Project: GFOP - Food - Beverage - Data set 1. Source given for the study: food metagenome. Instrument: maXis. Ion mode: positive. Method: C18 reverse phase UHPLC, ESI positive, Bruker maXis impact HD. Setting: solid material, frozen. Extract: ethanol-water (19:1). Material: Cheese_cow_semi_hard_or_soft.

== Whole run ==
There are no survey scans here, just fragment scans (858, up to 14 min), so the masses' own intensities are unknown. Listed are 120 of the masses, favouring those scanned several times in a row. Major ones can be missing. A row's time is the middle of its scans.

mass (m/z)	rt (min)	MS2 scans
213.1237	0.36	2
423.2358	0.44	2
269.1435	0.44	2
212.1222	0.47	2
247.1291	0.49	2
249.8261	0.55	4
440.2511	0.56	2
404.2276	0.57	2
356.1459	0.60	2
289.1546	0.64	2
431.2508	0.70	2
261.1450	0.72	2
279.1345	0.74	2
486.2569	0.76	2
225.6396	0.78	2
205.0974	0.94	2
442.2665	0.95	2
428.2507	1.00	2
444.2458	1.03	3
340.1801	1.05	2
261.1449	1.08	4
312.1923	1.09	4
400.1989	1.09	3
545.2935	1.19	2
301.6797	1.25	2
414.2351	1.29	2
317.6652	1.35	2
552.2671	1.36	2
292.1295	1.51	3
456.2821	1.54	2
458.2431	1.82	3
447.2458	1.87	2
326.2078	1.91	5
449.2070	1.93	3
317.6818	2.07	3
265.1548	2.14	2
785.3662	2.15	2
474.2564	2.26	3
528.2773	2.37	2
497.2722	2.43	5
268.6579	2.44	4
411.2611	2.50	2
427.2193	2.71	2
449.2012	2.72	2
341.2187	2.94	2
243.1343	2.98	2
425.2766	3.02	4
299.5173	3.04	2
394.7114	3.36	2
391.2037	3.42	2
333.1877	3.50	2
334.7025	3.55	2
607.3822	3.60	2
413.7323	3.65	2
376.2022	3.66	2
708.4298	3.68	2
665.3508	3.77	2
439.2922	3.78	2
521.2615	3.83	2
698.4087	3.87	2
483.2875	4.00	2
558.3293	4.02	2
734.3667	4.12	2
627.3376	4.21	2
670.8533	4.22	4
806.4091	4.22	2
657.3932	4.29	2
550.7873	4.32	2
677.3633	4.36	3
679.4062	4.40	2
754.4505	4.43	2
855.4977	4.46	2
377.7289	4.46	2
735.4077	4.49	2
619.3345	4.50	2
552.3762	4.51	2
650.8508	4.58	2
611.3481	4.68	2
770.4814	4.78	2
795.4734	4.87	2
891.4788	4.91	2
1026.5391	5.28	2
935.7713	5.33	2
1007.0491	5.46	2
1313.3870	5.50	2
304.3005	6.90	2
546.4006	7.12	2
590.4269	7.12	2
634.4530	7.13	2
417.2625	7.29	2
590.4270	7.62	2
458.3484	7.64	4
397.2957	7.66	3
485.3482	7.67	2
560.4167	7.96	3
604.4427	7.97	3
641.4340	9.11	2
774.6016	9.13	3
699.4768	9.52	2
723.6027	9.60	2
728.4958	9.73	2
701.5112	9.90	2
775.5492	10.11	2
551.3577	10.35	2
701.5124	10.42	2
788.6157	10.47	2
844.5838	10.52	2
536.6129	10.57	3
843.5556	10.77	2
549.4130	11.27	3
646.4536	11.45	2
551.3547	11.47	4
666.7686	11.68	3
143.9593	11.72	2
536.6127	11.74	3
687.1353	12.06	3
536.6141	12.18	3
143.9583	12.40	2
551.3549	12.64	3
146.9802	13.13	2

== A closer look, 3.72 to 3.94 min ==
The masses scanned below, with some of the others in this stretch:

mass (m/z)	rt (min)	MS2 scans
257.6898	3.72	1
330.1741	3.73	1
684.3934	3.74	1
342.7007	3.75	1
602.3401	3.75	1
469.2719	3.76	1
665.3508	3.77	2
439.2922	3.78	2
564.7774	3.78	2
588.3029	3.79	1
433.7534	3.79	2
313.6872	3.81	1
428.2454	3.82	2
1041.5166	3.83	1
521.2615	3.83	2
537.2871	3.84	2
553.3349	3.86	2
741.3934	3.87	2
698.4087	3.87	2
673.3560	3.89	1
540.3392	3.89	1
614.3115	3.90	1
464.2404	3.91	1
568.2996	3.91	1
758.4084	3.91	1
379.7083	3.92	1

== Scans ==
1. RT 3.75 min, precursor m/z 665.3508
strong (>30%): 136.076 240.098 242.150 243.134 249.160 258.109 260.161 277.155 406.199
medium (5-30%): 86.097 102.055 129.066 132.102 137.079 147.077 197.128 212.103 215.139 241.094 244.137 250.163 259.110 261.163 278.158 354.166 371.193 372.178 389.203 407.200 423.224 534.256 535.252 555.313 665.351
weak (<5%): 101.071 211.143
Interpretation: Ion C31H49N6O10+, likely [M+H]+ of C31H48N6O10; structure open. Likely class: Carboxylic acids and derivatives.
Annotated peaks: 86.097 = C5H12N+; 101.071 = C4H9N2O+; 102.055 = C4H8NO2+; 129.066 = C5H9N2O2+; 132.102 = C6H14NO2+; 136.076 = C8H10NO+; 147.077 = C5H11N2O3+; 197.128 = C10H17N2O2+; 211.143 = C11H19N2O2+; 212.103 = C9H14N3O3+; 215.139 = C10H19N2O3+; 240.098 = C10H14N3O4+; 241.094 = C9H13N4O4+; 242.150 = C11H20N3O3+; 249.160 = C14H21N2O2+; 258.109 = C10H16N3O5+; 260.161 = C11H22N3O4+; 277.155 = C15H21N2O3+; 354.166 = C16H24N3O6+; 371.193 = C16H27N4O6+; 389.203 = C16H29N4O7+; 406.199 = C22H30O7+•; 534.256 = C25H36N5O8+; 555.313 = C25H43N6O8+; 665.351 = C31H49N6O10+ precursor
Ranked candidates for C31H48N6O10 [M+H]+: CC(C)CC(NC(=O)C(CCC(N)=O)NC(=O)C(CCC(=O)O)NC(=O)C(CC(C)C)NC(=O)C(N)Cc1ccc(O)cc1)C(=O)O (in silico), p=0.07; CCC(C)C(NC(=O)C(CCC(N)=O)NC(=O)C(CCC(=O)O)NC(=O)C(CC(C)C)NC(=O)C(N)Cc1ccc(O)cc1)C(=O)O (in silico), p=0.04; CCC(C)C(NC(=O)C(N)Cc1ccc(O)cc1)C(=O)NC(CCC(=O)O)C(=O)NC(CCC(N)=O)C(=O)NC(CC(C)C)C(=O)O (in silico), p=0.03; not listed, p=0.86

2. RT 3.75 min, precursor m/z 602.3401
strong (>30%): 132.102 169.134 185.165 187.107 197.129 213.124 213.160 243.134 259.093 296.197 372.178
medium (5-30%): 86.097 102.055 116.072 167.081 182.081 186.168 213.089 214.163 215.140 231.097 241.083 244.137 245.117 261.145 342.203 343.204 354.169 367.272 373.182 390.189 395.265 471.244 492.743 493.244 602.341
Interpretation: Tentative composition C27H48N5O10+.
Annotated peaks: 86.097 = C5H12N+; 102.055 = C4H8NO2+; 132.102 = C6H14NO2+; 167.081 = C8H11N2O2+; 169.134 = C9H17N2O+; 182.081 = C9H12NO3+; 185.165 = C10H21N2O+; 187.107 = C8H15N2O3+; 197.129 = C10H17N2O2+; 213.089 = C12H11N3O+•; 213.124 = C10H17N2O3+; 213.160 = C11H21N2O2+; 231.097 = C9H15N2O5+; 241.083 = C10H13N2O5+; 243.134 = C11H19N2O4+; 245.117 = C15H17O3+; 259.093 = C10H15N2O6+; 261.145 = C11H21N2O5+; 296.197 = C15H26N3O3+; 342.203 = C16H28N3O5+; 367.272 = C21H37NO4+•; 372.178 = C18H28O8+•; 390.189 = C18H30O9+•; 471.244 = C21H35N4O8+; 602.341 = C27H48N5O10+ precursor
Ranked candidates for C27H47N5O10 [M+H]+: CCC(C)C(N)C(=O)NC(CC(=O)O)C(=O)NC(CCC(=O)O)C(=O)NC(C(=O)NC(CC(C)C)C(=O)O)C(C)CC, p=0.07; CCC(C)C(NC(=O)C(CCC(=O)O)NC(=O)C(CCC(=O)O)NC(=O)C(NC(=O)C(N)CC(C)C)C(C)C)C(=O)O (in silico), p=0.05; not listed, p=0.88

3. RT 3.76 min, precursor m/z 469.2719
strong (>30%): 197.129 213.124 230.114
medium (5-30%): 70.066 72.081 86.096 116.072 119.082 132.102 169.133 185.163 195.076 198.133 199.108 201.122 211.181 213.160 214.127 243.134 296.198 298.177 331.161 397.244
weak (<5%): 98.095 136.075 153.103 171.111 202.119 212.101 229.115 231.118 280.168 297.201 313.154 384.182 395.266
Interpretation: Low-mass fragments fit 169.133 C9H17N2O+, 132.102 C6H14NO2+, 119.082 C4H11N2O2+, 86.096 C5H12N+, 72.081 C4H10N+, 70.066 C4H8N+. No confident formula. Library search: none.

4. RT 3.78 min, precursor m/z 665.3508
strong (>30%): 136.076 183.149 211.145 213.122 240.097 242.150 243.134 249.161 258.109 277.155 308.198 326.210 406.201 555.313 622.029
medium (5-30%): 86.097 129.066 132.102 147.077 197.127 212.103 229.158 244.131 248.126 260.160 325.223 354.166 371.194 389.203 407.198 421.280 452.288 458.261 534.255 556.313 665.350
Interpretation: Tentative composition C31H49N6O10+.
Annotated peaks: 86.097 = C5H12N+; 129.066 = C5H9N2O2+; 132.102 = C6H14NO2+; 136.076 = C8H10NO+; 147.077 = C5H11N2O3+; 183.149 = C10H19N2O+; 197.127 = C8H15N5O+•; 212.103 = C9H14N3O3+; 213.122 = C8H15N5O2+•; 229.158 = C14H19N3+•; 240.097 = C10H14N3O4+; 242.150 = C11H20N3O3+; 258.109 = C10H16N3O5+; 260.160 = C11H22N3O4+; 277.155 = C15H21N2O3+; 308.198 = C18H28O4+•; 354.166 = C16H24N3O6+; 389.203 = C16H29N4O7+; 458.261 = C20H36N5O7+; 534.255 = C25H36N5O8+; 555.313 = C25H43N6O8+; 665.350 = C31H49N6O10+ precursor
Ranked candidates for C31H48N6O10 [M+H]+: CCC(C)C(NC(=O)C(CCC(N)=O)NC(=O)C(CCC(=O)O)NC(=O)C(CC(C)C)NC(=O)C(N)Cc1ccc(O)cc1)C(=O)O (in silico), p=0.08; CC(C)CC(N)C(=O)NC(CC(C)C)C(=O)NC(Cc1ccc(O)cc1)C(=O)NC(CCC(N)=O)C(=O)NC(CCC(=O)O)C(=O)O, p=0.05; CC(C)CC(NC(=O)C(N)Cc1ccc(O)cc1)C(=O)NC(CCC(=O)O)C(=O)NC(CC(C)C)C(=O)NC(CCC(N)=O)C(=O)O (in silico), p=0.03; CCC(C)C(NC(=O)C(N)Cc1ccc(O)cc1)C(=O)NC(CCC(=O)O)C(=O)NC(C(=O)NC(CCC(N)=O)C(=O)O)C(C)CC (in silico), p=0.03; not listed, p=0.81

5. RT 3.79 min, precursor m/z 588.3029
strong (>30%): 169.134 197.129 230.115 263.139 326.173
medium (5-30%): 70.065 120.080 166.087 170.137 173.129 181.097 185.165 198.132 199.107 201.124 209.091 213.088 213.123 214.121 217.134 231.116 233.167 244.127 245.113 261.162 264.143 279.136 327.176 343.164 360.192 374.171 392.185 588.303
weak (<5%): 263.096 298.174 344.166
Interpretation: [M+H]+ of C29H41N5O8; probably CC(C)C(NC(=O)C1CCCN1)C(=O)NC(CCC(=O)O)C(=O)N1CCCC1C(=O)NC(Cc1ccccc1)C(=O)O or a near isomer. Likely class: Polypeptides.
Annotated peaks: 70.065 = C4H8N+; 120.080 = C8H10N+; 166.087 = C9H12NO2+; 169.134 = C9H17N2O+; 173.129 = C8H17N2O2+; 181.097 = C9H13N2O2+; 185.165 = C10H21N2O+; 197.129 = C10H17N2O2+; 201.124 = C9H17N2O3+; 209.091 = C10H13N2O3+; 213.088 = C9H13N2O4+; 213.123 = C10H17N2O3+; 217.134 = C13H17N2O+; 245.113 = C10H17N2O5+; 263.139 = C14H19N2O3+; 279.136 = C17H17N3O+•; 326.173 = C17H26O6+•; 343.164 = C17H21N5O3+•; 360.192 = C19H26N3O4+; 374.171 = C19H24N3O5+; 392.185 = C24H26NO4+; 588.303 = C29H42N5O8+ precursor

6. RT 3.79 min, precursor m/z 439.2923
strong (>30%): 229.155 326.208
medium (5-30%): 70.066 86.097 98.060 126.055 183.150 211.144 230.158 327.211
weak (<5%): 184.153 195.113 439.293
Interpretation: Ion C22H39N4O5+, likely [M+H]+ of C22H38N4O5; structure open. Likely class: Polypeptides.
Annotated peaks: 70.066 = C4H8N+; 86.097 = C5H12N+; 98.060 = C5H8NO+; 126.055 = C6H8NO2+; 183.150 = C10H19N2O+; 195.113 = C10H15N2O2+; 211.144 = C11H19N2O2+; 229.155 = C11H21N2O3+; 326.208 = C16H28N3O4+; 439.293 = C22H39N4O5+ precursor
Ranked candidates for C22H38N4O5 [M+H]+: CC(C)CC(N)C(=O)N1CCCC1C(=O)N1CCCC1C(=O)NC(CC(C)C)C(=O)O, p=0.13; CCC(C)C(N)C(=O)N1CCCC1C(=O)N1CCCC1C(=O)NC(CC(C)C)C(=O)O (in silico), p=0.06; CCC(C)C(N)C(=O)N1CCCC1C(=O)N1CCCC1C(=O)NC(C(=O)O)C(C)CC (in silico), p=0.05; CCC(C)C(NC(=O)C1CCCN1C(=O)C1CCCN1C(=O)C(N)CC(C)C)C(=O)O (in silico), p=0.04; not listed, p=0.72

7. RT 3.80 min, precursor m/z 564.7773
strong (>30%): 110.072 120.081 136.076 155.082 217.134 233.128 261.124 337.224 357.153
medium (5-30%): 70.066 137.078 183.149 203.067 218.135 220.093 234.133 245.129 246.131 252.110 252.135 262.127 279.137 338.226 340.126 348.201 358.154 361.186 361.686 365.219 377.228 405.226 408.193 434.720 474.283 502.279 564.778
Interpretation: Low-mass fragments fit 155.082 C7H11N2O2+, 136.076 C8H10NO+, 120.081 C8H10N+, 110.072 C5H8N3+. No confident formula. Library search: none.

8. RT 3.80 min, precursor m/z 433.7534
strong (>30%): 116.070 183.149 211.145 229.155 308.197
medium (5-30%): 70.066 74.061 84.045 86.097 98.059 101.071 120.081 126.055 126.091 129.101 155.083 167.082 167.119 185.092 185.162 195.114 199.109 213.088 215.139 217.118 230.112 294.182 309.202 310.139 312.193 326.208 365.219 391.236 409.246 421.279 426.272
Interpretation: Low-mass fragments fit 126.091 C7H12NO+, 126.055 C6H8NO2+, 120.081 C8H10N+, 116.070 C5H10NO2+, 101.071 C4H9N2O+. No confident formula. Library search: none.

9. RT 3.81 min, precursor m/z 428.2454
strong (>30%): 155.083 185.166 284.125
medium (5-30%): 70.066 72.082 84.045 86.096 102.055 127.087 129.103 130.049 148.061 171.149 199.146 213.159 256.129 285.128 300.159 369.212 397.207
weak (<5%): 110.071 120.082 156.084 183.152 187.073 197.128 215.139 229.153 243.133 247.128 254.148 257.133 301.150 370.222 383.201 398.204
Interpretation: Low-mass fragments fit 171.149 C9H19N2O+, 148.061 C5H10NO4+, 129.103 C6H13N2O+, 127.087 C6H11N2O+, 102.055 C4H8NO2+, 86.096 C5H12N+. No confident formula. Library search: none.

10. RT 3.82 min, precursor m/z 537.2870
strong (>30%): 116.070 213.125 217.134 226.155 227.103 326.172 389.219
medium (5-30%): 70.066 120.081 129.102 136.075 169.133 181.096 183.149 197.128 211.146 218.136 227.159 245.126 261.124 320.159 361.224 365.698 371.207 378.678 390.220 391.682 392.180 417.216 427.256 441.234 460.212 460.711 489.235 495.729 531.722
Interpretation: Low-mass fragments fit 169.133 C9H17N2O+, 136.075 C8H10NO+, 129.102 C6H13N2O+, 120.081 C8H10N+, 116.070 C5H10NO2+. No confident formula. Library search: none.

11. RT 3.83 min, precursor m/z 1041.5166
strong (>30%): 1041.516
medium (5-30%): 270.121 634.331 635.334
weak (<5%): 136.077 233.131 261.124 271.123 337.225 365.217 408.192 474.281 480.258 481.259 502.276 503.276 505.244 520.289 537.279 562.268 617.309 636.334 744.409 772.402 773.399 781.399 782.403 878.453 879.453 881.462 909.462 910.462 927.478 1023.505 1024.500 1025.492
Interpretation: Tentative composition C51H69N12O12+. Likely class: Carboxylic acids and derivatives.
Annotated peaks: 261.124 = C14H17N2O3+; 480.258 = C25H38NO8+; 909.462 = C47H61N10O9+; 1023.505 = C51H67N12O11+ loss of H2O; 1041.516 = C51H69N12O12+ precursor
Ranked candidates for C51H68N12O12 [M+H]+: CCC(C)C(NC(=O)C1CCCN1C(=O)CNC(=O)C1CCCN1C(=O)C(Cc1ccccc1)NC(=O)C1CCCN1C(=O)C(N)Cc1ccc(O)cc1)C(=O)NC(Cc1cnc[nH]1)C(=O)NC(CC(N)=O)C(=O)O, p=0.20; not listed, p=0.80

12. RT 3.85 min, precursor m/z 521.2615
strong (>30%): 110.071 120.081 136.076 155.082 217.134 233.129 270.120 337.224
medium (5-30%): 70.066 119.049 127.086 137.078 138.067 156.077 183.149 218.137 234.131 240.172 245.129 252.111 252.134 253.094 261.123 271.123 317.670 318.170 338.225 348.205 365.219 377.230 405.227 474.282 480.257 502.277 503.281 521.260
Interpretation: Low-mass fragments fit 155.082 C7H11N2O2+, 138.067 C6H8N3O+, 136.076 C8H10NO+, 127.086 C6H11N2O+, 120.081 C8H10N+, 110.071 C5H8N3+. No confident formula. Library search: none.

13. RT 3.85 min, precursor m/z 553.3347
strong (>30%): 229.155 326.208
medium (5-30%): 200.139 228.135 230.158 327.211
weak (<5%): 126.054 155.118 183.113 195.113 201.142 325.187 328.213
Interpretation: [M+H]+ of C26H44N6O7; a weak lead is CCC(C)C(NC(=O)C(N)CC(N)=O)C(=O)N1CCCC1C(=O)N1CCCC1C(=O)NC(CC(C)C)C(=O)O or something close to it. Likely class: Polypeptides.
Annotated peaks: 200.139 = C9H18N3O2+; 228.135 = C10H18N3O3+; 229.155 = C11H21N2O3+; 326.208 = C16H28N3O4+

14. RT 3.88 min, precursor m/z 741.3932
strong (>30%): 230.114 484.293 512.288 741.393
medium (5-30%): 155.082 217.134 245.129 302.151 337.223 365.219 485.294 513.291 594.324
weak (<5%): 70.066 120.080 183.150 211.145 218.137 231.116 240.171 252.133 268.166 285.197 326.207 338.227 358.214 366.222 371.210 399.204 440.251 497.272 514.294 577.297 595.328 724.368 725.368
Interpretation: [M+H]+ of C36H52N8O9; a weak lead is CCC(C)C(NC(=O)C1CCCN1C(=O)CNC(=O)C1CCCN1C(=O)C(N)Cc1ccccc1)C(=O)N1CCCC1C(=O)NC(CC(N)=O)C(=O)O or something close to it.
Annotated peaks: 70.066 = C4H8N+; 120.080 = C8H10N+; 155.082 = C7H11N2O2+; 183.150 = C10H19N2O+; 211.145 = C11H19N2O2+; 217.134 = C13H17N2O+; 230.114 = C9H16N3O4+; 240.171 = C12H22N3O2+; 245.129 = C14H17N2O2+; 268.166 = C13H22N3O3+; 302.151 = C16H20N3O3+; 326.207 = C16H28N3O4+; 399.204 = C22H23N8+; 484.293 = C26H38N5O4+; 497.272 = C22H37N6O7+; 512.288 = C27H38N5O5+; 594.324 = C27H44N7O8+; 724.368 = C36H50N7O9+ loss of NH3; 741.393 = C36H53N8O9+ precursor

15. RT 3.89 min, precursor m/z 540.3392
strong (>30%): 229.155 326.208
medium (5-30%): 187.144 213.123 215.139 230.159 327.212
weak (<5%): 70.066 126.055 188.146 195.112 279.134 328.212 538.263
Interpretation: Ion C26H46N5O7+, likely [M+H]+ of C26H45N5O7; structure open.
Annotated peaks: 126.055 = C6H8NO2+; 187.144 = C9H19N2O2+; 213.123 = C10H17N2O3+; 215.139 = C10H19N2O3+; 229.155 = C11H21N2O3+; 326.208 = C16H28N3O4+

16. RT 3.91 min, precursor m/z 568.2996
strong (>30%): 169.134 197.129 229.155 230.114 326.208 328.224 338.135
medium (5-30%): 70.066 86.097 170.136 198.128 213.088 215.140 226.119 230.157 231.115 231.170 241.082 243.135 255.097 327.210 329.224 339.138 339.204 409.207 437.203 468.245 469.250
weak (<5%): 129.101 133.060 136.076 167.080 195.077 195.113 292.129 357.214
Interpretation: Low-mass fragments fit 169.134 C9H17N2O+, 86.097 C5H12N+, 70.066 C4H8N+. Tentative formulas, best first: C29H43N3NaO7+, score 0.14. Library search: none.

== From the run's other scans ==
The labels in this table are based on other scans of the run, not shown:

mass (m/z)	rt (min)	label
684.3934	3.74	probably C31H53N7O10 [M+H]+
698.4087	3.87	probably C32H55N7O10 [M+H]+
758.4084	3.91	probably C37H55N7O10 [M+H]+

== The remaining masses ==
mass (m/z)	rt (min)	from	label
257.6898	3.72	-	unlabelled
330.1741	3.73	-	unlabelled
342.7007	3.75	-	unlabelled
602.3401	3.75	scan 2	tentatively C27H48N5O10+
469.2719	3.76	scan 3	unlabelled
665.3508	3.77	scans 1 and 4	probably C31H48N6O10 [M+H]+
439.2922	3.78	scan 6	probably C22H38N4O5 [M+H]+
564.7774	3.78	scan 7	unlabelled
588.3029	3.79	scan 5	likely CC(C)C(NC(=O)C1CCCN1)C(=O)NC(CCC(=O)O)C(=O)N1CCCC1C(=O)NC(Cc1ccccc1)C(=O)O or an isomer, C29H41N5O8 [M+H]+
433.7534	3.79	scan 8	unlabelled
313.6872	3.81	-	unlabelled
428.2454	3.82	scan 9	unlabelled
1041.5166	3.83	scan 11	tentatively C51H69N12O12+
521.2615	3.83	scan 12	unlabelled
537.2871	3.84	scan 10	unlabelled
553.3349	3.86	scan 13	tentatively CCC(C)C(NC(=O)C(N)CC(N)=O)C(=O)N1CCCC1C(=O)N1CCCC1C(=O)NC(CC(C)C)C(=O)O or an isomer, C26H44N6O7 [M+H]+
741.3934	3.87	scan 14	tentatively CCC(C)C(NC(=O)C1CCCN1C(=O)CNC(=O)C1CCCN1C(=O)C(N)Cc1ccccc1)C(=O)N1CCCC1C(=O)NC(CC(N)=O)C(=O)O or an isomer, C36H52N8O9 [M+H]+
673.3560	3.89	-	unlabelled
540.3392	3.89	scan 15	probably C26H45N5O7 [M+H]+
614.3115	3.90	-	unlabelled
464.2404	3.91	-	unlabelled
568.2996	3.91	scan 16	unlabelled
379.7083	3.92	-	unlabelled